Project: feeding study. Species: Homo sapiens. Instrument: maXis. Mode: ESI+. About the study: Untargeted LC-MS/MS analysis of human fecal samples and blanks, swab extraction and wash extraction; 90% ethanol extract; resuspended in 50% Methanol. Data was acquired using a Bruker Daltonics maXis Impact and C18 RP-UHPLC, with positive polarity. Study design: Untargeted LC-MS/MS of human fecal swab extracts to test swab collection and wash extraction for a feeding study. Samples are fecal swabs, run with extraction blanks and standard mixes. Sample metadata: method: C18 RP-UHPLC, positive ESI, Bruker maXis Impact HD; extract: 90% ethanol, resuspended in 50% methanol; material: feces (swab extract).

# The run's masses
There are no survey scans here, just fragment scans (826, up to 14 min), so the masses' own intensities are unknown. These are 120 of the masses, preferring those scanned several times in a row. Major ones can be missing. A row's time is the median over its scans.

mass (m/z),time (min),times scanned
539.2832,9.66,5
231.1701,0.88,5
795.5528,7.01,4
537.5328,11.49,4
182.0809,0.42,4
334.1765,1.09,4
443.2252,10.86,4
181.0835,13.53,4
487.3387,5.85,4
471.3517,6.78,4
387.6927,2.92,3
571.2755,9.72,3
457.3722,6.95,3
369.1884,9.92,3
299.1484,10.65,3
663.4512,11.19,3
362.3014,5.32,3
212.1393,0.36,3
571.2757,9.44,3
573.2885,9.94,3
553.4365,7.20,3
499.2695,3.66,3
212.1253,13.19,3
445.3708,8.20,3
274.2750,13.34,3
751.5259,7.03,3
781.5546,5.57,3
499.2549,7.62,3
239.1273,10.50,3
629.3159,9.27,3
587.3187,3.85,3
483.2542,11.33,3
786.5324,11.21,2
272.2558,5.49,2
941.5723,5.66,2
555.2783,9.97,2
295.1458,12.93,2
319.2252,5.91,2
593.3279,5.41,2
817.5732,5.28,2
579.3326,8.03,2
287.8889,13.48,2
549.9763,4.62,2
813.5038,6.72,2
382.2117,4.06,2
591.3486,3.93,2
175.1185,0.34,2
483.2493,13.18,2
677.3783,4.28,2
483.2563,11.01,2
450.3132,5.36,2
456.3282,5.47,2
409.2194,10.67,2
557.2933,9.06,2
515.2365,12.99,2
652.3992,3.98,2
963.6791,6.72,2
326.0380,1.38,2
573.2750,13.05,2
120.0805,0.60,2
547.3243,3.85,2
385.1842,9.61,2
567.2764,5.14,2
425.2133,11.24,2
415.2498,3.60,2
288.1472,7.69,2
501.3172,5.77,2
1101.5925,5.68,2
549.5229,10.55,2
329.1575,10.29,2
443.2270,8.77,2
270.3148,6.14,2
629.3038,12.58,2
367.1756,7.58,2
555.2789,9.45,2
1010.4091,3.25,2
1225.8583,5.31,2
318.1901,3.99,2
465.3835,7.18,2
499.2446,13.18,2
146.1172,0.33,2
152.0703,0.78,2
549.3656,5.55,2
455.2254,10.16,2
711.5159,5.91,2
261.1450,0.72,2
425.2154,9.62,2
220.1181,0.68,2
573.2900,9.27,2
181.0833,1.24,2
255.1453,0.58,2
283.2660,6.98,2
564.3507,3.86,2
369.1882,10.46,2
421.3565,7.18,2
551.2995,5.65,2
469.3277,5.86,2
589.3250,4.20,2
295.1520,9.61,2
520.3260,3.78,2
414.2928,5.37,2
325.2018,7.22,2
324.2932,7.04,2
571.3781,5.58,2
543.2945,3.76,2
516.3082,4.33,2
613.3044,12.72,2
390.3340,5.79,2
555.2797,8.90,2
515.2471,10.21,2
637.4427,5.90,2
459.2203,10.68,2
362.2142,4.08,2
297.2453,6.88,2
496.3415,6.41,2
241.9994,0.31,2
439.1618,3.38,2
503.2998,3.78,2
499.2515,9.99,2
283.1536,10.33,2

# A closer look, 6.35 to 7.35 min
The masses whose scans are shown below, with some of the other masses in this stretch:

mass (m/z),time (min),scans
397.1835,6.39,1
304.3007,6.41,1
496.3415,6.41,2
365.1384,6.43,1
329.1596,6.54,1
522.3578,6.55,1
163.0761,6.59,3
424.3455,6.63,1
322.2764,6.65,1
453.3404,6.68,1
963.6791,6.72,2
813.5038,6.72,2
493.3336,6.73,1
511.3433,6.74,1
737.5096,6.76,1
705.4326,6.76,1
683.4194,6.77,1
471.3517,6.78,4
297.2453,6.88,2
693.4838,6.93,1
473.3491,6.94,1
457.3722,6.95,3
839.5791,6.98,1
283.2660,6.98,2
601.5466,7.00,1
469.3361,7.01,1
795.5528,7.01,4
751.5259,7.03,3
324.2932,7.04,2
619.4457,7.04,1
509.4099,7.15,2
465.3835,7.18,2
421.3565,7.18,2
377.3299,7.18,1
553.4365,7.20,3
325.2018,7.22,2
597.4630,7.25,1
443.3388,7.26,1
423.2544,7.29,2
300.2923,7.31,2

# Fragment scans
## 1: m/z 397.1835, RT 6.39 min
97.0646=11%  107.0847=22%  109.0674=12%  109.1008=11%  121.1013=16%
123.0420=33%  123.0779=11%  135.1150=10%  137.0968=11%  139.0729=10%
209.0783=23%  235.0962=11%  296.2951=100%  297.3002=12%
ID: Fragments with one fitting formula: 121.1013 C9H13+.

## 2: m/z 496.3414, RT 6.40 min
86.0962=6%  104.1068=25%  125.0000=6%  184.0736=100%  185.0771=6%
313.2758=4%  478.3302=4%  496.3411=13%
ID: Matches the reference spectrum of LPC 16:0: C24H50NO7P, ion [M+H]+. (lysophosphatidylcholine).
Peaks:
- m/z 496.3411 C24H51NO7P+ (precursor)
- m/z 478.3302 C24H49NO6P+
- m/z 125.0000 C2H6O4P+
- m/z 104.1068 C5H14NO+
- m/z 86.0962 C5H12N+

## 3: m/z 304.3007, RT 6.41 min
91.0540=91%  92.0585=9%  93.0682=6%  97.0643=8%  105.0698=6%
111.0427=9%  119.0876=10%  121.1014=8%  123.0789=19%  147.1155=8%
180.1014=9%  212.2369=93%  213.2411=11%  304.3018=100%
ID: Benzododecinium, CCCCCCCCCCCC[N+](C)(C)Cc1ccccc1 or a close isomer (C21H38N, [M]+). Estimated probability 0.90. Likely class: Benzene and substituted derivatives.
Chance of each structure for C21H38N [M]+:
- 0.46 Benzododecinium, CCCCCCCCCCCC[N+](C)(C)Cc1ccccc1
- 0.54 something else
Peaks:
- m/z 304.3018 C21H38N+ (precursor)
- m/z 212.2369 C14H30N+
- m/z 147.1155 C11H15+
- m/z 121.1014 C9H13+
- m/z 105.0698 C8H9+
- m/z 93.0682 C7H9+
- m/z 91.0540 C7H7+

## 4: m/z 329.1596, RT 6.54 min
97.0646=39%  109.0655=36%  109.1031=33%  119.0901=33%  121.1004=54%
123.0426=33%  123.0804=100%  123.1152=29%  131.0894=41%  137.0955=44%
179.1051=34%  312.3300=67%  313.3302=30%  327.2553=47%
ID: Best ion formula, uncertain: C16H25O7+. Another ion of the same compound would help confirm this. Estimated probability 0.56.
Peaks:
- m/z 179.1051 C11H15O2+
- m/z 137.0955 C9H13O+
- m/z 123.1152 C9H15+
- m/z 123.0426 C7H7O2+
- m/z 121.1004 C9H13+
- m/z 109.0655 C7H9O+
- m/z 97.0646 C6H9O+

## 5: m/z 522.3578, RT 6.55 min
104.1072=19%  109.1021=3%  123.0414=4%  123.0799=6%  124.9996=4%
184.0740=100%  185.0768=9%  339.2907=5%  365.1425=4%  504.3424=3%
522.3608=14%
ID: Composition C26H53NO7P+; not identified further. Estimated probability 0.95. Likely class: Glycerophospholipids. A better scan would help confirm this.
Peaks:
- m/z 104.1072 C5H14NO+

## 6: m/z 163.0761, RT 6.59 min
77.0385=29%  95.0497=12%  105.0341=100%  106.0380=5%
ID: Composition C10H11O2+; not identified further. Estimated probability 1.00.
Chance of each structure:
- 0.26 Allyl benzoate, C=CCOC(=O)c1ccccc1 as [M+H]+
- 0.11 Benzoylacetone, CC(=O)CC(=O)c1ccccc1 as [M+H]+
- 0.06 3-hydroxypropyl benzoate, O=C(OCCCO)c1ccccc1 as [M+H-H2O]+
- 0.57 something else
Peaks:
- m/z 105.0341 C7H5O+
- m/z 95.0497 C6H7O+
- m/z 77.0385 C6H5+

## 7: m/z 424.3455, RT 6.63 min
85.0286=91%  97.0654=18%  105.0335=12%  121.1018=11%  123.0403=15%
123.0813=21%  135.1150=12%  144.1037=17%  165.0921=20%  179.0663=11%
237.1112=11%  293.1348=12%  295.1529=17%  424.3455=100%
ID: Best ion formula, uncertain: C25H46NO4+. A better scan would help confirm this. Estimated probability 0.83.
Peaks:
- m/z 165.0921 C10H13O2+
- m/z 135.1150 C10H15+
- m/z 121.1018 C9H13+
- m/z 105.0335 C7H5O+
- m/z 97.0654 C6H9O+
- m/z 85.0286 C4H5O2+

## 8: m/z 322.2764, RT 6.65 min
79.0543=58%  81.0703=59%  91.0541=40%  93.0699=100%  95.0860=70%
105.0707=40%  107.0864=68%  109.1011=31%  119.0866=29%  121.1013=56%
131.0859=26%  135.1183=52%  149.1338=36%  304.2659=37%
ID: Level 4: C20H35NO2 | [M+H]+.
Peaks:
- m/z 131.0859 C10H11+
- m/z 121.1013 C9H13+
- m/z 119.0866 C9H11+
- m/z 109.1011 C8H13+
- m/z 107.0864 C8H11+
- m/z 105.0707 C8H9+
- m/z 95.0860 C7H11+
- m/z 93.0699 C7H9+
- m/z 91.0541 C7H7+
- m/z 81.0703 C6H9+
- m/z 79.0543 C6H7+

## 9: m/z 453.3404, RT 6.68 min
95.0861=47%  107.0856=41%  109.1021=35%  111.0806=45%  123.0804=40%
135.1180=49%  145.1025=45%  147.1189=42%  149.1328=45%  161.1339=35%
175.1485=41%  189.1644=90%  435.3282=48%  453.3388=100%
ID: Neutral losses: H2O to 435.3282. Fragments with one fitting formula: 149.1328 C11H17+, 135.1180 C10H15+, 109.1021 C8H13+, 107.0856 C8H11+, 95.0861 C7H11+. Formula candidates: C27H49O3S+ 0.13.

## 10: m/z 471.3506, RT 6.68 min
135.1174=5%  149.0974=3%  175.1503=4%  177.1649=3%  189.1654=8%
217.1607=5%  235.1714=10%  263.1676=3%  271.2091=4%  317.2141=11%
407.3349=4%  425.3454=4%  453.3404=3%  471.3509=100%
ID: Composition C30H47O4+; not identified further. A better scan would help confirm this.

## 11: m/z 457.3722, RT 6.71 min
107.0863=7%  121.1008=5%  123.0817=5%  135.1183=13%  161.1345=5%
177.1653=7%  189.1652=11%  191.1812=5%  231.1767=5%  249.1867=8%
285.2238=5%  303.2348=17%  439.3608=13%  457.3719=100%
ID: Neutral losses: H2O to 439.3608. Fragments with one fitting formula: 107.0863 C8H11+.

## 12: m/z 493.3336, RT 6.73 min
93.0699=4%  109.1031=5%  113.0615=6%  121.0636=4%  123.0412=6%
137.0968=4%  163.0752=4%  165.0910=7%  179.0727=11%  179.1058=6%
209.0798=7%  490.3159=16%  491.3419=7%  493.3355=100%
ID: Unknown.

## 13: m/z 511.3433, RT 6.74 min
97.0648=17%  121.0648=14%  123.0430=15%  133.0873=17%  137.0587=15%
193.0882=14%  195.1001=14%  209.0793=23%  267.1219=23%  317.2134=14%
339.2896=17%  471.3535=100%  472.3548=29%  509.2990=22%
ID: Not annotated.

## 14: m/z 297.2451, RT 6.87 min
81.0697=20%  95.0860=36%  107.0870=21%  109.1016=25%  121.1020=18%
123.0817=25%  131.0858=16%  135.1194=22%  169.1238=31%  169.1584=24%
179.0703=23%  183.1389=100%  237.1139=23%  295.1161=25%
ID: Best ion formula, uncertain: C18H33O3+. Estimated probability 0.80.
Peaks:
- m/z 183.1389 C11H19O2+
- m/z 169.1584 C11H21O+
- m/z 131.0858 C10H11+
- m/z 121.1020 C9H13+
- m/z 109.1016 C8H13+
- m/z 95.0860 C7H11+
- m/z 81.0697 C6H9+

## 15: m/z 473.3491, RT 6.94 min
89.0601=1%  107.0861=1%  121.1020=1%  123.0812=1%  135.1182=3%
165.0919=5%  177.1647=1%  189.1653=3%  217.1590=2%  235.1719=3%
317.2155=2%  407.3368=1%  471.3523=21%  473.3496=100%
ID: Best ion formula, uncertain: C30H47O4+. What was isolated is the M+2 isotope of that ion.

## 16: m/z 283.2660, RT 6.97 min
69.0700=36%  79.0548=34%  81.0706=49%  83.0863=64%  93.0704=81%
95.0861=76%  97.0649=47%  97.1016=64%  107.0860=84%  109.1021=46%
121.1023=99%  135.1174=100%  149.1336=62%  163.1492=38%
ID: Fragments with one fitting formula: 109.1021 C8H13+, 97.1016 C7H13+, 95.0861 C7H11+, 83.0863 C6H11+, 81.0706 C6H9+, 79.0548 C6H7+, 69.0700 C5H9+.

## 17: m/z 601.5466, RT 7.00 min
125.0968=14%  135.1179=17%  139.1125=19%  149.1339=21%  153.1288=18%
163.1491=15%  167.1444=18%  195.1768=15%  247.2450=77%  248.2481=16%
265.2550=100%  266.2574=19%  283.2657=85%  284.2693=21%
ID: Fragments with one fitting formula: 163.1491 C12H19+, 135.1179 C10H15+.

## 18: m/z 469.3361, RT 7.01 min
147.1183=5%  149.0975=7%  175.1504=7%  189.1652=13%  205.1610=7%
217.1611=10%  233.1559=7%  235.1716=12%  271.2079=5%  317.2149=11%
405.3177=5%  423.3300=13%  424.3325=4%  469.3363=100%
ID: The ion at 235.1716 would be the monomer if this is a proton-bound dimer. Neutral losses: CH2O2 to 423.3300, CH2O2 + H2O to 405.3177. Formula candidates: C27H49O4S+ 0.28.

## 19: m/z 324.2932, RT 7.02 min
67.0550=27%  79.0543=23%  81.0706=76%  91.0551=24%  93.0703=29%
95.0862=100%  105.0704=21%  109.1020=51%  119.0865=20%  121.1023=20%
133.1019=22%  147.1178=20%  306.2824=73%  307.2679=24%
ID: Neutral losses: NH3 to 307.2679, H2O to 306.2824. Fragments with one fitting formula: 121.1023 C9H13+, 109.1020 C8H13+, 95.0862 C7H11+, 93.0703 C7H9+, 81.0706 C6H9+, 67.0550 C5H7+.

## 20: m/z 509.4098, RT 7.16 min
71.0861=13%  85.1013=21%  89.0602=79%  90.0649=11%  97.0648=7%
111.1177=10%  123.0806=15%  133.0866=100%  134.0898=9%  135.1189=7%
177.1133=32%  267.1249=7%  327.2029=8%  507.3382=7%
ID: Fragments with one fitting formula: 111.1177 C8H15+, 89.0602 C4H9O2+, 85.1013 C6H13+, 71.0861 C5H11+. Often a marker: 89.0602 (polyethylene glycol unit); isomers are possible.

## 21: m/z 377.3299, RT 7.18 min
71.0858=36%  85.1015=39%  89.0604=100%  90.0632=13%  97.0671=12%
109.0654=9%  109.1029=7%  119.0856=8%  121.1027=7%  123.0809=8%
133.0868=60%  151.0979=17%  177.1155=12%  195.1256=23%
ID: Best ion formula, uncertain: C21H45O5+. Estimated probability 0.79.
Chance of each structure for C21H44O5 [M+H]+:
- 0.44 2-[2-[2-(2-tridecoxyethoxy)ethoxy]ethoxy]ethanol, CCCCCCCCCCCCCOCCOCCOCCOCCO
- 0.56 something else
Peaks:
- m/z 119.0856 C9H11+
- m/z 109.0654 C7H9O+
- m/z 85.1015 C6H13+
- m/z 71.0858 C5H11+

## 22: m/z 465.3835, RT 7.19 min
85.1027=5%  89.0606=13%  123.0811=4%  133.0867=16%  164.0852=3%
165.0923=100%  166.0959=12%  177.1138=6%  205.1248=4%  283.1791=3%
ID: Fragments with one fitting formula: 89.0606 C4H9O2+, 85.1027 C6H13+.

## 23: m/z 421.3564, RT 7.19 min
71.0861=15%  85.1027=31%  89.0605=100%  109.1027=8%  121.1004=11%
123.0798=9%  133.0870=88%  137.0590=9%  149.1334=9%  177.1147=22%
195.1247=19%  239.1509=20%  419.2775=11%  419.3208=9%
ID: Ion C23H49O6+, likely [M+H]+ of C23H48O6; structure open. Estimated probability 0.92. Likely class: Organooxygen compounds.
Chance of each structure for C23H48O6 [M+H]+:
- 0.47 2-[2-[2-[2-(2-tridecoxyethoxy)ethoxy]ethoxy]ethoxy]ethanol, CCCCCCCCCCCCCOCCOCCOCCOCCOCCO
- 0.04 CC(C)CC(C)CC(C)CC(C)COCCOCCOCCOCCOCCO
- 0.49 something else
Peaks:
- m/z 149.1334 C11H17+
- m/z 137.0590 C8H9O2+
- m/z 121.1004 C9H13+
- m/z 85.1027 C6H13+
- m/z 71.0861 C5H11+

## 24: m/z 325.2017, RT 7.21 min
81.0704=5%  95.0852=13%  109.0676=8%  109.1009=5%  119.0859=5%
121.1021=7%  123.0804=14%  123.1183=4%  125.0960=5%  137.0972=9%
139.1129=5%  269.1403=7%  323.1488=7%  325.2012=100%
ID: Neutral losses: C4H8 to 269.1403. Fragments with one fitting formula: 139.1129 C9H15O+, 137.0972 C9H13O+, 121.1021 C9H13+, 81.0704 C6H9+. Formula candidates: C18H29O5+ 0.16.

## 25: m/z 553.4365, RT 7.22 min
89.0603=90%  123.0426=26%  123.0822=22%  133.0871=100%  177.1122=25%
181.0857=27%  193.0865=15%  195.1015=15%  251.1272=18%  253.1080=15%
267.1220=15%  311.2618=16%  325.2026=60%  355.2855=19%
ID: Fragments with one fitting formula: 89.0603 C4H9O2+. Often a marker: 89.0603 (polyethylene glycol unit); isomers are possible.

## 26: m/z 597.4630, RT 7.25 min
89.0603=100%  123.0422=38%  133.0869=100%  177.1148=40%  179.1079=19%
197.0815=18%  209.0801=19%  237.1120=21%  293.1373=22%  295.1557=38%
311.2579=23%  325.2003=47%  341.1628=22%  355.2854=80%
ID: Fragments with one fitting formula: 89.0603 C4H9O2+. Often a marker: 89.0603 (polyethylene glycol unit); isomers are possible.

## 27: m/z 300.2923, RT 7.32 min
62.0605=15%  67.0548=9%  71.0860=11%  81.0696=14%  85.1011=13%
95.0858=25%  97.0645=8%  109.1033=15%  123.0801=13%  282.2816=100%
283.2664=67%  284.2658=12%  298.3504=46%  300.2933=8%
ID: Composition C18H38NO2+; not identified further.

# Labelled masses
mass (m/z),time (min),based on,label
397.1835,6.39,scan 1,unlabelled
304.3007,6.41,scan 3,"Benzododecinium or an isomer, C21H38N [M]+, usually a lab contaminant"
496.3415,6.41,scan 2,"putatively LPC 16:0, C24H50NO7P [M+H]+"
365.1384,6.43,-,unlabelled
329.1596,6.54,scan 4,tentatively C16H25O7+
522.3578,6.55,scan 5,probably C26H53NO7P+
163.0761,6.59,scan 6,C10H11O2+
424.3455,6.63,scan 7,tentatively C25H46NO4+
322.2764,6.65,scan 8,probably C20H35NO2 [M+H]+
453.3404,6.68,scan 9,unlabelled
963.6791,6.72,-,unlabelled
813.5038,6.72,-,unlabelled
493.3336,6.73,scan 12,unlabelled
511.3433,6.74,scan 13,unlabelled
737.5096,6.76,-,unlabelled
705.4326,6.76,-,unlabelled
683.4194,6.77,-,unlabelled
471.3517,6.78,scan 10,probably C30H47O4+
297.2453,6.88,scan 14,tentatively C18H33O3+
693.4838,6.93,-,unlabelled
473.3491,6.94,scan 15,perhaps an isotope peak of C30H47O4+
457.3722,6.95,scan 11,unlabelled
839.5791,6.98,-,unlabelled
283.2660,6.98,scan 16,unlabelled
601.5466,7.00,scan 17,unlabelled
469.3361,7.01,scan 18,unlabelled
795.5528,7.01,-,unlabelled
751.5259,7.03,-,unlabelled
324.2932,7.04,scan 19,unlabelled
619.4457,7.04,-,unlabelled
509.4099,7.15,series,"likely an ethoxylated polymer, one of a series 44.026 Da apart in neutral mass"
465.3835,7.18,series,"likely an ethoxylated polymer, one of a series 44.026 Da apart in neutral mass"
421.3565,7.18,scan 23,"probably C23H48O6 [M+H]+, in a PEG-type series, so probably a contaminant"
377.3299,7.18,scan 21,"tentatively C21H45O5+, in a PEG-type series, so probably a contaminant"
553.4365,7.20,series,"likely an ethoxylated polymer, one of a series 44.026 Da apart in neutral mass"
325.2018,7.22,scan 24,unlabelled
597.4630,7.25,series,"likely an ethoxylated polymer, one of a series 44.026 Da apart in neutral mass"
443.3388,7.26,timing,"probably [M+Na]+ of the molecule that gives 421.3565 (C23H48O6), in a PEG-type series, so probably a contaminant"
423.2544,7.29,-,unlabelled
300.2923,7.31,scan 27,probably C18H38NO2+

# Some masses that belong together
- At 7.18 min, 2 masses probably come from one molecule, C23H48O6, in a PEG-type series, so probably a contaminant: 421.3565 [M+H]+ and 443.3388 [M+Na]+.